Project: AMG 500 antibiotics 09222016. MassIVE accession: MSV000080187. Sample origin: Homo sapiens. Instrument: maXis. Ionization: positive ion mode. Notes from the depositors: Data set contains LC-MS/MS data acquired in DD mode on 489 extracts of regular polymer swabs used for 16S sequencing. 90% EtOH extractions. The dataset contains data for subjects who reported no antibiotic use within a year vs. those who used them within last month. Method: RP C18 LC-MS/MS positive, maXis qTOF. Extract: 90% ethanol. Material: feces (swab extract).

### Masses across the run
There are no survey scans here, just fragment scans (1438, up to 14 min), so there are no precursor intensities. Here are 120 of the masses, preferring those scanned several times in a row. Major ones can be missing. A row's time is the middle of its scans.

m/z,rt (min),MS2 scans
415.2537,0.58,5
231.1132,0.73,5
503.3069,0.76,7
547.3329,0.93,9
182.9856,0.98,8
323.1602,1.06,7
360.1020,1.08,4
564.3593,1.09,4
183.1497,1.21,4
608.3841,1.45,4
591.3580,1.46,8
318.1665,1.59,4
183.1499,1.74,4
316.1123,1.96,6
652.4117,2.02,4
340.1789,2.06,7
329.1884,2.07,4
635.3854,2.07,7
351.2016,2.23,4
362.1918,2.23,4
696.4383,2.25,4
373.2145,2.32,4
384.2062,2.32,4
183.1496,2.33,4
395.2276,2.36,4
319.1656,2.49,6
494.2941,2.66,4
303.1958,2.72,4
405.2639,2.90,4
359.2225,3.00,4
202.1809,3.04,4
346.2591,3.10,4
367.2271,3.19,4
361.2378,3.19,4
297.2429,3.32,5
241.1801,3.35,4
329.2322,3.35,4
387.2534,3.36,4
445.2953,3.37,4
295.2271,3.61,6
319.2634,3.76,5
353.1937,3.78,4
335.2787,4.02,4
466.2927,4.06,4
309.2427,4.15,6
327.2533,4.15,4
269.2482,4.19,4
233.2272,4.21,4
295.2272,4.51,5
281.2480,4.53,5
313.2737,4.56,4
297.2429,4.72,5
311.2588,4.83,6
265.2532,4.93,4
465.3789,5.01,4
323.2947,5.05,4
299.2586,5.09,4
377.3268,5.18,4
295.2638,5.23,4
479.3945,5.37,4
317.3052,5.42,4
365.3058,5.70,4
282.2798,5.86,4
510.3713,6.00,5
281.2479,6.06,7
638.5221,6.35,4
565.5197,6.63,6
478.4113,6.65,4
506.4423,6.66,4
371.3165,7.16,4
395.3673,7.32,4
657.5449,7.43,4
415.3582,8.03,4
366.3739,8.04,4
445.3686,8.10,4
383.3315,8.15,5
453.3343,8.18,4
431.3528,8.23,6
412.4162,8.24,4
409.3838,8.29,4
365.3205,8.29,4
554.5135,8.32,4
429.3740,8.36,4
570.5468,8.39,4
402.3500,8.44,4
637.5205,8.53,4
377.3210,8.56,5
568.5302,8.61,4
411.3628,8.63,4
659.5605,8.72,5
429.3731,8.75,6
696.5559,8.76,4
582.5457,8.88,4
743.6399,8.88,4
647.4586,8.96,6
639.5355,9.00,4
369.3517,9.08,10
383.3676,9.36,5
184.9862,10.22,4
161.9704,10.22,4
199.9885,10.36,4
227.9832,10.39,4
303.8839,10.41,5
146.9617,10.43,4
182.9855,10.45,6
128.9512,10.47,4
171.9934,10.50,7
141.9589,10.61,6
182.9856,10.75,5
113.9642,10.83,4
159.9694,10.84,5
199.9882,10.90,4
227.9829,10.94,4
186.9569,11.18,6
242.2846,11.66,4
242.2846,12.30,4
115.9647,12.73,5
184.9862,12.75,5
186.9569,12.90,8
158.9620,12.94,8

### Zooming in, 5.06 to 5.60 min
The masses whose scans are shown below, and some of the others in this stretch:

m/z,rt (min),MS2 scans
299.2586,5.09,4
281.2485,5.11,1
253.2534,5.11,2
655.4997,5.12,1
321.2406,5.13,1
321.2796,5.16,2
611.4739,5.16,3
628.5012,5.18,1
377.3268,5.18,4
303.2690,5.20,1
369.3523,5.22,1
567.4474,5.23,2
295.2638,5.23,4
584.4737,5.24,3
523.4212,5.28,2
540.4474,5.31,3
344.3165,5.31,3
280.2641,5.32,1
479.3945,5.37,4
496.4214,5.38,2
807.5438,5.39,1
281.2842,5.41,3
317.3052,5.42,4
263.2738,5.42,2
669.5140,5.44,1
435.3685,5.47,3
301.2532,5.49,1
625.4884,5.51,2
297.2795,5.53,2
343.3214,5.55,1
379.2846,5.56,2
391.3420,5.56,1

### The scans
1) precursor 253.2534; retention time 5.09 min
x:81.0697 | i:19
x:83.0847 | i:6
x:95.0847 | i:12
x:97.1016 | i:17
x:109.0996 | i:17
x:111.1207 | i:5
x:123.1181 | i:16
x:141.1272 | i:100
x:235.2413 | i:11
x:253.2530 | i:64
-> Fragments: 141.1272 C9H17O+, 81.0697 C6H9+. Likely formula C17H32O ([M+H]+, ion C17H33O+).

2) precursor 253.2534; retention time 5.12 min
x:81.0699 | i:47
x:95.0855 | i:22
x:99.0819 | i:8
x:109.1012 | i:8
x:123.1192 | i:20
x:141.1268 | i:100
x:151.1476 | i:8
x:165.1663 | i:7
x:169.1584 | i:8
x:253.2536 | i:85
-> Assigned ions: 141.1268 C9H17O+, 81.0699 C6H9+. Likely formula C17H32O ([M+H]+, ion C17H33O+).

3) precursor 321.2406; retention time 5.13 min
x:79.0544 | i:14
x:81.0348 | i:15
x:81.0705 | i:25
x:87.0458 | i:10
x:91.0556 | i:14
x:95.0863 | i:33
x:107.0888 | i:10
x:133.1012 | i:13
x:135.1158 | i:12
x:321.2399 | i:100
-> Low-mass fragments fit 133.1012 C10H13+, 95.0863 C7H11+, 81.0705 C6H9+, 79.0544 C6H7+.

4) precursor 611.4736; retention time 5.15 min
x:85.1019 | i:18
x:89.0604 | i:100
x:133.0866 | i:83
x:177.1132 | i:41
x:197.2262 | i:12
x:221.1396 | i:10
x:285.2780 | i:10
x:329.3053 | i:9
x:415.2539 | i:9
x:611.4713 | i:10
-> Assigned ions: 221.1396 C10H21O5+, 197.2262 C14H29+, 177.1132 C8H17O4+, 133.0866 C6H13O3+, 89.0604 C4H9O2+, 85.1019 C6H13+. Tentatively CCCCCCCCCCCCCCOCCOCCOCCOCCOCCOCCOCCOCCOCCO or a related isomer (C32H66O10, [M+H]+).
Structure candidates for C32H66O10 [M+H]+, most likely first: CCCCCCCCCCCCCCOCCOCCOCCOCCOCCOCCOCCOCCOCCO: 40% | not listed: 60%

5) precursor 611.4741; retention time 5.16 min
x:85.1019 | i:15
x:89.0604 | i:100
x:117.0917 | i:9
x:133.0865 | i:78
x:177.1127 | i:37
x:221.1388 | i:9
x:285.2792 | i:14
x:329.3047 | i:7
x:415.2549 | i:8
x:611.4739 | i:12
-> Fragment formulas: 177.1127 C8H17O4+, 133.0865 C6H13O3+, 89.0604 C4H9O2+. Tentatively CCCCCCCCCCCCCCOCCOCCOCCOCCOCCOCCOCCOCCOCCO or a related isomer (C32H66O10, [M+H]+).
Structure candidates for C32H66O10 [M+H]+, most likely first: CCCCCCCCCCCCCCOCCOCCOCCOCCOCCOCCOCCOCCOCCO: 40% | not listed: 60%

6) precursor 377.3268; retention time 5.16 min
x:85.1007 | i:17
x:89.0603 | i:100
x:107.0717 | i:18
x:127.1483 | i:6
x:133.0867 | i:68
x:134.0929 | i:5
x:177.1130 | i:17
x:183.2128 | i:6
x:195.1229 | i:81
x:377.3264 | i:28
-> Fragments: 195.1229 C8H19O5+, 127.1483 C9H19+, 85.1007 C6H13+. Tentatively 2-[2-[2-(2-tridecoxyethoxy)ethoxy]ethoxy]ethanol, CCCCCCCCCCCCCOCCOCCOCCOCCO or a related isomer (C21H44O5, [M+H]+).

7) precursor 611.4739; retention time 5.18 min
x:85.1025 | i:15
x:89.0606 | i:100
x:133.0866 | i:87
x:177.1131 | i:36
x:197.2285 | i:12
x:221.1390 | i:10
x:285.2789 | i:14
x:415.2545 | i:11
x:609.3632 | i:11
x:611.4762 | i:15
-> Fragments: 415.2545 C18H39O10+, 285.2789 C18H37O2+, 221.1390 C10H21O5+, 177.1131 C8H17O4+, 133.0866 C6H13O3+, 89.0606 C4H9O2+. Tentatively CCCCCCCCCCCCCCOCCOCCOCCOCCOCCOCCOCCOCCOCCO or a related isomer (C32H66O10, [M+H]+).
Structure candidates for C32H66O10 [M+H]+, most likely first: CCCCCCCCCCCCCCOCCOCCOCCOCCOCCOCCOCCOCCOCCO: 40% | not listed: 60%

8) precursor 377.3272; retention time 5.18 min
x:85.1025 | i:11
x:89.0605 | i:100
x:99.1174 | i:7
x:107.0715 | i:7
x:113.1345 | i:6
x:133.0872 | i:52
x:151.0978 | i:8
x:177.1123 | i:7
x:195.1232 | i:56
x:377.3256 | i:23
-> Likely formula C21H44O5 ([M+H]+, ion C21H45O5+). This scan alone may not settle the call.
Structure candidates for C21H44O5 [M+H]+, most likely first: 2-[2-[2-(2-tridecoxyethoxy)ethoxy]ethoxy]ethanol, CCCCCCCCCCCCCOCCOCCOCCOCCO: 42% | 2-[2-[2-[2-(11-methyldodecoxy)ethoxy]ethoxy]ethoxy]ethanol, CC(C)CCCCCCCCCCOCCOCCOCCOCCO: 3% | not listed: 55%

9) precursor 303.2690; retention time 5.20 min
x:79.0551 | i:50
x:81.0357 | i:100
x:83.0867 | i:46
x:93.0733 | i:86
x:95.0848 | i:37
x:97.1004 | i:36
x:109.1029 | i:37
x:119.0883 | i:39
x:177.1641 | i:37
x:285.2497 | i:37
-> Low-mass fragments fit 79.0551 C6H7+.

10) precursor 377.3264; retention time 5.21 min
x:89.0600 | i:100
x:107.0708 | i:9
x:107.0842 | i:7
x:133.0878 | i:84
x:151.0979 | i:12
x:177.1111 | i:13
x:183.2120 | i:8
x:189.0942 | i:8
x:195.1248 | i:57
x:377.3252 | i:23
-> Composition C21H45O5+; not identified further. This scan alone may not settle the call.

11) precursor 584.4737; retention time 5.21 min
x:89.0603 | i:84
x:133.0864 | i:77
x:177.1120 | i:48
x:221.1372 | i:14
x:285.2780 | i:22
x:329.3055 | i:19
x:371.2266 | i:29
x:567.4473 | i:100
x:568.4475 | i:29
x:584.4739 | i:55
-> Mass differences fit NH3 to 567.4473. Fragment formulas: 567.4473 C30H63O9+, 177.1120 C8H17O4+, 133.0864 C6H13O3+, 89.0603 C4H9O2+. Tentatively CCCCCCCCCCCCCCOCCOCCOCCOCCOCCOCCOCCOCCO or a related isomer (C30H62O9, [M+NH4]+). Class: Organooxygen compounds.

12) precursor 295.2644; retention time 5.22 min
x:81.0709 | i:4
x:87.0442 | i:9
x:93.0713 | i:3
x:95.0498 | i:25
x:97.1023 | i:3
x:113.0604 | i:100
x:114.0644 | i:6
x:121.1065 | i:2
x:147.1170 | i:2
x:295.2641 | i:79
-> Fragment formulas: 113.0604 C6H9O2+, 95.0498 C6H7O+, 87.0442 C4H7O2+, 81.0709 C6H9+. Likely formula C19H34O2 ([M+H]+, ion C19H35O2+).
Structure candidates for C19H34O2 [M+H]+, most likely first: tridecyl (2E,4E)-hexa-2,4-dienoate, CC=CC=CC(=O)OCCCCCCCCCCCCC: 14% | not listed: 86%

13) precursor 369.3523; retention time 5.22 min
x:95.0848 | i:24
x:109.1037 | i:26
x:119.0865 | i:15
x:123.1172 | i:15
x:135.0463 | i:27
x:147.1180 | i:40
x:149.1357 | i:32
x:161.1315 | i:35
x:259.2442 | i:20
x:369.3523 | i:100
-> Low-mass fragments fit 147.1180 C11H15+, 123.1172 C9H15+, 119.0865 C9H11+, 95.0848 C7H11+.

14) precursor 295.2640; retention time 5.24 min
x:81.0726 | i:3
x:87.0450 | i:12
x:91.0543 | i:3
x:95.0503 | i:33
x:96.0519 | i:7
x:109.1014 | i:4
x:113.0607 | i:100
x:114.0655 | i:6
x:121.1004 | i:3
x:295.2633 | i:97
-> Tentative composition C19H35O2+. This scan alone may not settle the call.

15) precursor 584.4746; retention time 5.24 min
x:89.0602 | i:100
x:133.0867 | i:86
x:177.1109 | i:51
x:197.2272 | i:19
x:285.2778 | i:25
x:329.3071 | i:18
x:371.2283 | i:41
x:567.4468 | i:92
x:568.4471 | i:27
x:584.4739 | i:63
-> Mass differences fit NH3 to 567.4468. Fragment formulas: 567.4468 C30H63O9+, 371.2283 C16H35O9+, 133.0867 C6H13O3+, 89.0602 C4H9O2+. Tentatively CCCCCCCCCCCCCCOCCOCCOCCOCCOCCOCCOCCOCCO or a related isomer (C30H62O9, [M+NH4]+).

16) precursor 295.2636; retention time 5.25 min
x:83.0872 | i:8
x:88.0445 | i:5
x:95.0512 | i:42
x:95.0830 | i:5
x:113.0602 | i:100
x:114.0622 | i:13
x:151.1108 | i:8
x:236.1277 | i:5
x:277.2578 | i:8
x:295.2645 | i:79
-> Composition C19H35O2+; not identified further. This scan alone may not settle the call.

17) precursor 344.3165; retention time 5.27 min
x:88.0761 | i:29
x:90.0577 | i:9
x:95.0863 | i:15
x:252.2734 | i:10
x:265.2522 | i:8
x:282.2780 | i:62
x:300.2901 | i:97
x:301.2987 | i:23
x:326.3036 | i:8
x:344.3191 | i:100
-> Tentative formulas, best first: C20H42NO3+, score 0.94. Top candidate: [M+H]+ of C20H41NO3. Assuming C20H42NO3+: assigned product ions: 300.2901 C18H38NO2+, 282.2780 C18H36NO+, 88.0761 C4H10NO+.

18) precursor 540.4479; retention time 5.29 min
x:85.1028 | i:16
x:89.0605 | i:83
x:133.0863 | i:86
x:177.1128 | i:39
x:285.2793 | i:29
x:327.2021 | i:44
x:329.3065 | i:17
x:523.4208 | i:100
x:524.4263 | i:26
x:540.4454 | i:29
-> Mass differences fit NH3 to 523.4208. Peaks explained: 523.4208 C28H59O8+, 327.2021 C14H31O8+, 285.2793 C18H37O2+. Tentatively CCCCCCCCCCCCCCOCCOCCOCCOCCOCCOCCOCCO or a related isomer (C28H58O8, [M+NH4]+).

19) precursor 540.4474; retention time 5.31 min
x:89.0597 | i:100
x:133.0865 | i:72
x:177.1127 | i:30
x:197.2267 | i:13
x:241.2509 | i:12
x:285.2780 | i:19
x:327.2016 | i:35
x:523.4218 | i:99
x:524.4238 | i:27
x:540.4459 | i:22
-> Mass differences fit NH3 to 523.4218. Fragment formulas: 523.4218 C28H59O8+, 327.2016 C14H31O8+, 285.2780 C18H37O2+, 197.2267 C14H29+. Tentatively CCCCCCCCCCCCCCOCCOCCOCCOCCOCCOCCOCCO or a related isomer (C28H58O8, [M+NH4]+).

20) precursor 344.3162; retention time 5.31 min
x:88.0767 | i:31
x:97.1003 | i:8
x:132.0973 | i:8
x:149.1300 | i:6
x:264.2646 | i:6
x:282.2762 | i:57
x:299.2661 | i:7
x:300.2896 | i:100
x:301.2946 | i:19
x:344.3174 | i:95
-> Fragment formulas: 300.2896 C18H38NO2+, 88.0767 C4H10NO+. Likely formula C20H41NO3 ([M+H]+, ion C20H42NO3+).

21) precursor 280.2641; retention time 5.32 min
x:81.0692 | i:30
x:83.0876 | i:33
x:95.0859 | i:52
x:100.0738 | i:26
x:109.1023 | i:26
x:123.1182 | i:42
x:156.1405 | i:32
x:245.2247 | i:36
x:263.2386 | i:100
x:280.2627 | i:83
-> Mass differences fit NH3 to 263.2386. Fragments: 263.2386 C18H31O+, 95.0859 C7H11+. Probably FA 18:2 amide, C18H33NO, as [M+H]+.

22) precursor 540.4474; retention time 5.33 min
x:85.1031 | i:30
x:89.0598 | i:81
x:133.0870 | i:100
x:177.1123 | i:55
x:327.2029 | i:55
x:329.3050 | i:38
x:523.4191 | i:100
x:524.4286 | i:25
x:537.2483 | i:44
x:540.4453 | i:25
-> Mass differences fit NH3 to 523.4191. Tentative composition C28H62NO8+. This ion alone may not settle the call.

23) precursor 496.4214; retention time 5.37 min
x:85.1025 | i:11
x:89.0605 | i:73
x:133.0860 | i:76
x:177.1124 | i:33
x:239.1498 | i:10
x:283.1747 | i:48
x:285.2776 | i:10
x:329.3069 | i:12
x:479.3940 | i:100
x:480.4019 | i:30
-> Mass differences fit NH3 to 479.3940. Assigned ions: 479.3940 C26H55O7+, 283.1747 C12H27O7+, 239.1498 C10H23O6+. Tentatively 3,6,9,12,15,18-Hexaoxadotriacontan-1-ol, CCCCCCCCCCCCCCOCCOCCOCCOCCOCCOCCO or a related isomer (C26H54O7, [M+NH4]+).

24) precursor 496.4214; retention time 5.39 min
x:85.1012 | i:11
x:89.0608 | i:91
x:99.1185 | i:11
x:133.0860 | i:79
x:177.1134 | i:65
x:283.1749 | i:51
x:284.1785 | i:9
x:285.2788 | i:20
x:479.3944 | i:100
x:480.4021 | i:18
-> Mass differences fit NH3 to 479.3944. Assigned ions: 479.3944 C26H55O7+, 283.1749 C12H27O7+. Tentatively 3,6,9,12,15,18-Hexaoxadotriacontan-1-ol, CCCCCCCCCCCCCCOCCOCCOCCOCCOCCOCCO or a related isomer (C26H54O7, [M+NH4]+). Class: Organooxygen compounds.

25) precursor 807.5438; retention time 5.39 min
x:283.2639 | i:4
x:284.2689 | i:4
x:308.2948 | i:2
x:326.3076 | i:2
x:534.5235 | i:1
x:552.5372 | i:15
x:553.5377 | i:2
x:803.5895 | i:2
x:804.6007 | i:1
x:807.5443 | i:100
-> Composition C40H80NaO14+; not identified further. This ion alone may not settle the call.

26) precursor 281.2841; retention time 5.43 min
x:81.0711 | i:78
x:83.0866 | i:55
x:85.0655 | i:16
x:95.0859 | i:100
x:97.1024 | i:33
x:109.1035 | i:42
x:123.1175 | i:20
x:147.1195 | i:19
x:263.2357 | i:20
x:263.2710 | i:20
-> Composition C19H37O+; not identified further. This ion alone may not settle the call.

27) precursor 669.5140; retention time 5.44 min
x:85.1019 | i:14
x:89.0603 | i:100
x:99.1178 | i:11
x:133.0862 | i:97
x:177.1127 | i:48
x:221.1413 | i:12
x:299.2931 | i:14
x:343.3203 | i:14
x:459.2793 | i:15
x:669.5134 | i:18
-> Assigned ions: 459.2793 C20H43O11+, 343.3203 C21H43O3+, 177.1127 C8H17O4+, 133.0862 C6H13O3+, 89.0603 C4H9O2+, 85.1019 C6H13+. Tentatively CCCCCCCCCCCCCCCOCCOCCOCCOCCOCCOCCOCCOCCOCCOCCO or a related isomer (C35H72O11, [M+H]+).
Structure candidates for C35H72O11 [M+H]+, most likely first: CCCCCCCCCCCCCCCOCCOCCOCCOCCOCCOCCOCCOCCOCCOCCO: 38% | not listed: 62%

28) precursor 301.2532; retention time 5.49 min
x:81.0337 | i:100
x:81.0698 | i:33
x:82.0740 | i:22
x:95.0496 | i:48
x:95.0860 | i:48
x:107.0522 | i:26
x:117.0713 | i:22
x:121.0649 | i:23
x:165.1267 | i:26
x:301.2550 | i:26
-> Fragment formulas: 95.0860 C7H11+, 95.0496 C6H7O+, 81.0698 C6H9+, 81.0337 C5H5O+. Composition C21H33O+; not identified further.
Structure candidates for C21H32O [M+H]+, most likely first: Allylestrenol, C=CCC1(O)CCC2C3CCC4=CCCCC4C3CCC21C: 47% | not listed: 53%

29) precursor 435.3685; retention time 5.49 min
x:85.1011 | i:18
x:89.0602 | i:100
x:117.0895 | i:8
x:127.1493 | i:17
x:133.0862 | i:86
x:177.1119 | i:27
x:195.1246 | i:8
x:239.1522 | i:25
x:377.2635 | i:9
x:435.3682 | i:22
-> Tentatively CCCCCCCCCCCCCCOCCOCCOCCOCCOCCO or a related isomer (C24H50O6, [M+H]+). Class: Organooxygen compounds. This scan alone may not settle the call.

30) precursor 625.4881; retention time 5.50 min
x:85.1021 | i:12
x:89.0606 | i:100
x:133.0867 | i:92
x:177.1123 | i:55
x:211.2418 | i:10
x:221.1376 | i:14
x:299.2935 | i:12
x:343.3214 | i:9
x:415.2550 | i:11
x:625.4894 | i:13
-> Assigned product ions: 299.2935 C19H39O2+, 221.1376 C10H21O5+, 177.1123 C8H17O4+, 133.0867 C6H13O3+, 89.0606 C4H9O2+, 85.1021 C6H13+. Tentatively CCCCCCCCCCCCCCCOCCOCCOCCOCCOCCOCCOCCOCCOCCO or a related isomer (C33H68O10, [M+H]+).
Structure candidates for C33H68O10 [M+H]+, most likely first: CCCCCCCCCCCCCCCOCCOCCOCCOCCOCCOCCOCCOCCOCCO: 37% | not listed: 63%

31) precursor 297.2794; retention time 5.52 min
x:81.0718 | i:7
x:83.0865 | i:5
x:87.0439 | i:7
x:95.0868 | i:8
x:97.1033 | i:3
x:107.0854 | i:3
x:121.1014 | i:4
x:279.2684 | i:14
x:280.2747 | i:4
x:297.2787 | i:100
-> Mass differences fit H2O to 279.2684. Fragments: 279.2684 C19H35O+, 87.0439 C4H7O2+, 83.0865 C6H11+. Likely formula C19H36O2 ([M+H]+, ion C19H37O2+).

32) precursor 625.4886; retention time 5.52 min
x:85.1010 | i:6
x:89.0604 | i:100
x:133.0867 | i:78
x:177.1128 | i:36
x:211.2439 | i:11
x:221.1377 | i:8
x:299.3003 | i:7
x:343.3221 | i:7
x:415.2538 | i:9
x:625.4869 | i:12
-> Fragments: 133.0867 C6H13O3+, 89.0604 C4H9O2+. Tentatively CCCCCCCCCCCCCCCOCCOCCOCCOCCOCCOCCOCCOCCOCCO or a related isomer (C33H68O10, [M+H]+).
Structure candidates for C33H68O10 [M+H]+, most likely first: CCCCCCCCCCCCCCCOCCOCCOCCOCCOCCOCCOCCOCCOCCO: 37% | not listed: 63%

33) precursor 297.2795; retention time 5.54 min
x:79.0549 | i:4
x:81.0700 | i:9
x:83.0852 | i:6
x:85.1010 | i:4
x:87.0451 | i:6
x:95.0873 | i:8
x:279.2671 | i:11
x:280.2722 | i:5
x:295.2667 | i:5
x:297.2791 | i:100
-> Fragment formulas: 87.0451 C4H7O2+, 83.0852 C6H11+, 81.0700 C6H9+. Likely formula C19H36O2 ([M+H]+, ion C19H37O2+).

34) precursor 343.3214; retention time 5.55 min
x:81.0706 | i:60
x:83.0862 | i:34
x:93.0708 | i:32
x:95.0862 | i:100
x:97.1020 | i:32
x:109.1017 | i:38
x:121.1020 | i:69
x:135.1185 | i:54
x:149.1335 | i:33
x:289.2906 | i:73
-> Fragments: 289.2906 C21H37+, 121.1020 C9H13+, 109.1017 C8H13+, 95.0862 C7H11+, 83.0862 C6H11+, 81.0706 C6H9+. Likely formula C21H42O3 ([M+H]+, ion C21H43O3+).

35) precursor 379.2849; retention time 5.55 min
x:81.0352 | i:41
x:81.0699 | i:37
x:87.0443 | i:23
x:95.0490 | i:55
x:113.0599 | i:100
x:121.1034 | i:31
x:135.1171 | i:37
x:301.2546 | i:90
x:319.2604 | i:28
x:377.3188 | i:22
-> Fragment formulas: 301.2546 C21H33O+, 135.1171 C10H15+, 113.0599 C6H9O2+, 95.0490 C6H7O+. Tentatively Persenone A, CCCCCC=CCC=CCCCCCC=CC(=O)CC(O)COC(C)=O or a related isomer (C23H38O4, [M+H]+).

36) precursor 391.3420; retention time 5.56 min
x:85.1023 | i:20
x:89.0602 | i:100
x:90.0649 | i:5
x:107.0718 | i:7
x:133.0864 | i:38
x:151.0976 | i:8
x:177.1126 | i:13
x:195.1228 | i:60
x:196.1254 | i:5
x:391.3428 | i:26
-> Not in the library, but it fragments like 3,6,9,12-Tetraoxatetracosan-1-ol (CCCCCCCCCCCCOCCOCCOCCOCCO) offset by +28.0313 = +C2H4. 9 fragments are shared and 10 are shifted. Ion C22H47O5+, neutral C22H46O5. The formula is firmer than the structure.

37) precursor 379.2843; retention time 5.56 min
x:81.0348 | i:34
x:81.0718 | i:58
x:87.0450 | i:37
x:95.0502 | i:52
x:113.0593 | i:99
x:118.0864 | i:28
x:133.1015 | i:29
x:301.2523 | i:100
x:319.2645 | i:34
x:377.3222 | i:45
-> Mass differences fit C2H4O2 to 319.2645. Peaks explained: 301.2523 C21H33O+, 113.0593 C6H9O2+, 95.0502 C6H7O+, 87.0450 C4H7O2+. Likely formula C23H38O4 ([M+H]+, ion C23H39O4+).
Structure candidates for C23H38O4 [M+H]+, most likely first: Persenone A, CCCCCC=CCC=CCCCCCC=CC(=O)CC(O)COC(C)=O: 51% | not listed: 49%

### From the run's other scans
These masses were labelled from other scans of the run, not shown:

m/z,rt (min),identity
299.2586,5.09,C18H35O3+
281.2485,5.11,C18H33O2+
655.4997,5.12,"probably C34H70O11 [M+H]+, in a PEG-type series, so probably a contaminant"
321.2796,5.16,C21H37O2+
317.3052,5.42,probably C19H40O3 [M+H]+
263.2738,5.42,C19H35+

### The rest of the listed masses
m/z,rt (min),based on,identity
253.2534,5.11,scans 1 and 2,probably C17H32O [M+H]+
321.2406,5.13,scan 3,no label
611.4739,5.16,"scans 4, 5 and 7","tentatively CCCCCCCCCCCCCCOCCOCCOCCOCCOCCOCCOCCOCCOCCO or an isomer, C32H66O10 [M+H]+, usually a lab contaminant"
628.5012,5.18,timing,"probably [M+NH4]+ of the molecule that gives 611.4739 (tentatively CCCCCCCCCCCCCCOCCOCCOCCOCCOCCOCCOCCOCCOCCO or an isomer), usually a lab contaminant"
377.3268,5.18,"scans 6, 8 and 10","tentatively 2-[2-[2-(2-tridecoxyethoxy)ethoxy]ethoxy]ethanol or an isomer, C21H44O5 [M+H]+, usually a lab contaminant"
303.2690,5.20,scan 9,no label
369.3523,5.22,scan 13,no label
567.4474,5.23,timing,"probably [M+H]+ of the molecule that gives 584.4737 (tentatively CCCCCCCCCCCCCCOCCOCCOCCOCCOCCOCCOCCOCCO or an isomer), usually a lab contaminant"
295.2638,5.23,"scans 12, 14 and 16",probably C19H34O2 [M+H]+
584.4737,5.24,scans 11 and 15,"tentatively CCCCCCCCCCCCCCOCCOCCOCCOCCOCCOCCOCCOCCO or an isomer, C30H62O9 [M+NH4]+, usually a lab contaminant"
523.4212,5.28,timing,"probably [M+H]+ of the molecule that gives 540.4474 (tentatively CCCCCCCCCCCCCCOCCOCCOCCOCCOCCOCCOCCO or an isomer), usually a lab contaminant"
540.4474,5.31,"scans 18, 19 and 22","tentatively CCCCCCCCCCCCCCOCCOCCOCCOCCOCCOCCOCCO or an isomer, C28H58O8 [M+NH4]+, usually a lab contaminant"
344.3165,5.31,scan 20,probably C20H41NO3 [M+H]+
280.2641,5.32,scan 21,"likely FA 18:2 amide, C18H33NO [M+H]+"
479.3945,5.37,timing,"probably [M+H]+ of the molecule that gives 496.4214 (tentatively 3,6,9,12,15,18-Hexaoxadotriacontan-1-ol or an isomer), usually a lab contaminant"
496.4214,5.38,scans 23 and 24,"tentatively 3,6,9,12,15,18-Hexaoxadotriacontan-1-ol or an isomer, C26H54O7 [M+NH4]+, usually a lab contaminant"
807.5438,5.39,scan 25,probably C40H80NaO14+
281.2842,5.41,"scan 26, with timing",probably [M+H-2H2O]+ of the molecule that gives 317.3052 (C19H40O3)
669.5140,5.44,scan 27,"tentatively CCCCCCCCCCCCCCCOCCOCCOCCOCCOCCOCCOCCOCCOCCOCCO or an isomer, C35H72O11 [M+H]+, usually a lab contaminant"
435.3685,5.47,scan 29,"tentatively CCCCCCCCCCCCCCOCCOCCOCCOCCOCCO or an isomer, C24H50O6 [M+H]+, usually a lab contaminant"
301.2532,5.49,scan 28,C21H33O+
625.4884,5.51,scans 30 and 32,"tentatively CCCCCCCCCCCCCCCOCCOCCOCCOCCOCCOCCOCCOCCOCCO or an isomer, C33H68O10 [M+H]+, usually a lab contaminant"
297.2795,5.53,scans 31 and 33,probably C19H36O2 [M+H]+
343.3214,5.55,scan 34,probably C21H42O3 [M+H]+
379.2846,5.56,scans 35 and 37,"tentatively Persenone A or an isomer, C23H38O4 [M+H]+"
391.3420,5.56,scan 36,"C22H47O5+, in a PEG-type series, so probably a contaminant"

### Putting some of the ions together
- At 5.16 min, 2 masses probably come from one molecule, tentatively CCCCCCCCCCCCCCOCCOCCOCCOCCOCCOCCOCCOCCOCCO or an isomer (C32H66O10), usually a lab contaminant: 611.4739 [M+H]+ and 628.5012 [M+NH4]+.
- At 5.24 min, 2 masses probably come from one molecule, tentatively CCCCCCCCCCCCCCOCCOCCOCCOCCOCCOCCOCCOCCO or an isomer (C30H62O9), usually a lab contaminant: 584.4737 [M+NH4]+ and 567.4474 [M+H]+.
- At 5.31 min, 2 masses probably come from one molecule, tentatively CCCCCCCCCCCCCCOCCOCCOCCOCCOCCOCCOCCO or an isomer (C28H58O8), usually a lab contaminant: 540.4474 [M+NH4]+ and 523.4212 [M+H]+.
- At 5.38 min, 2 masses probably come from one molecule, tentatively 3,6,9,12,15,18-Hexaoxadotriacontan-1-ol or an isomer (C26H54O7), usually a lab contaminant: 496.4214 [M+NH4]+ and 479.3945 [M+H]+.
- At 5.42 min, 2 masses probably come from one molecule, C19H40O3: 317.3052 [M+H]+ and 281.2842 [M+H-2H2O]+.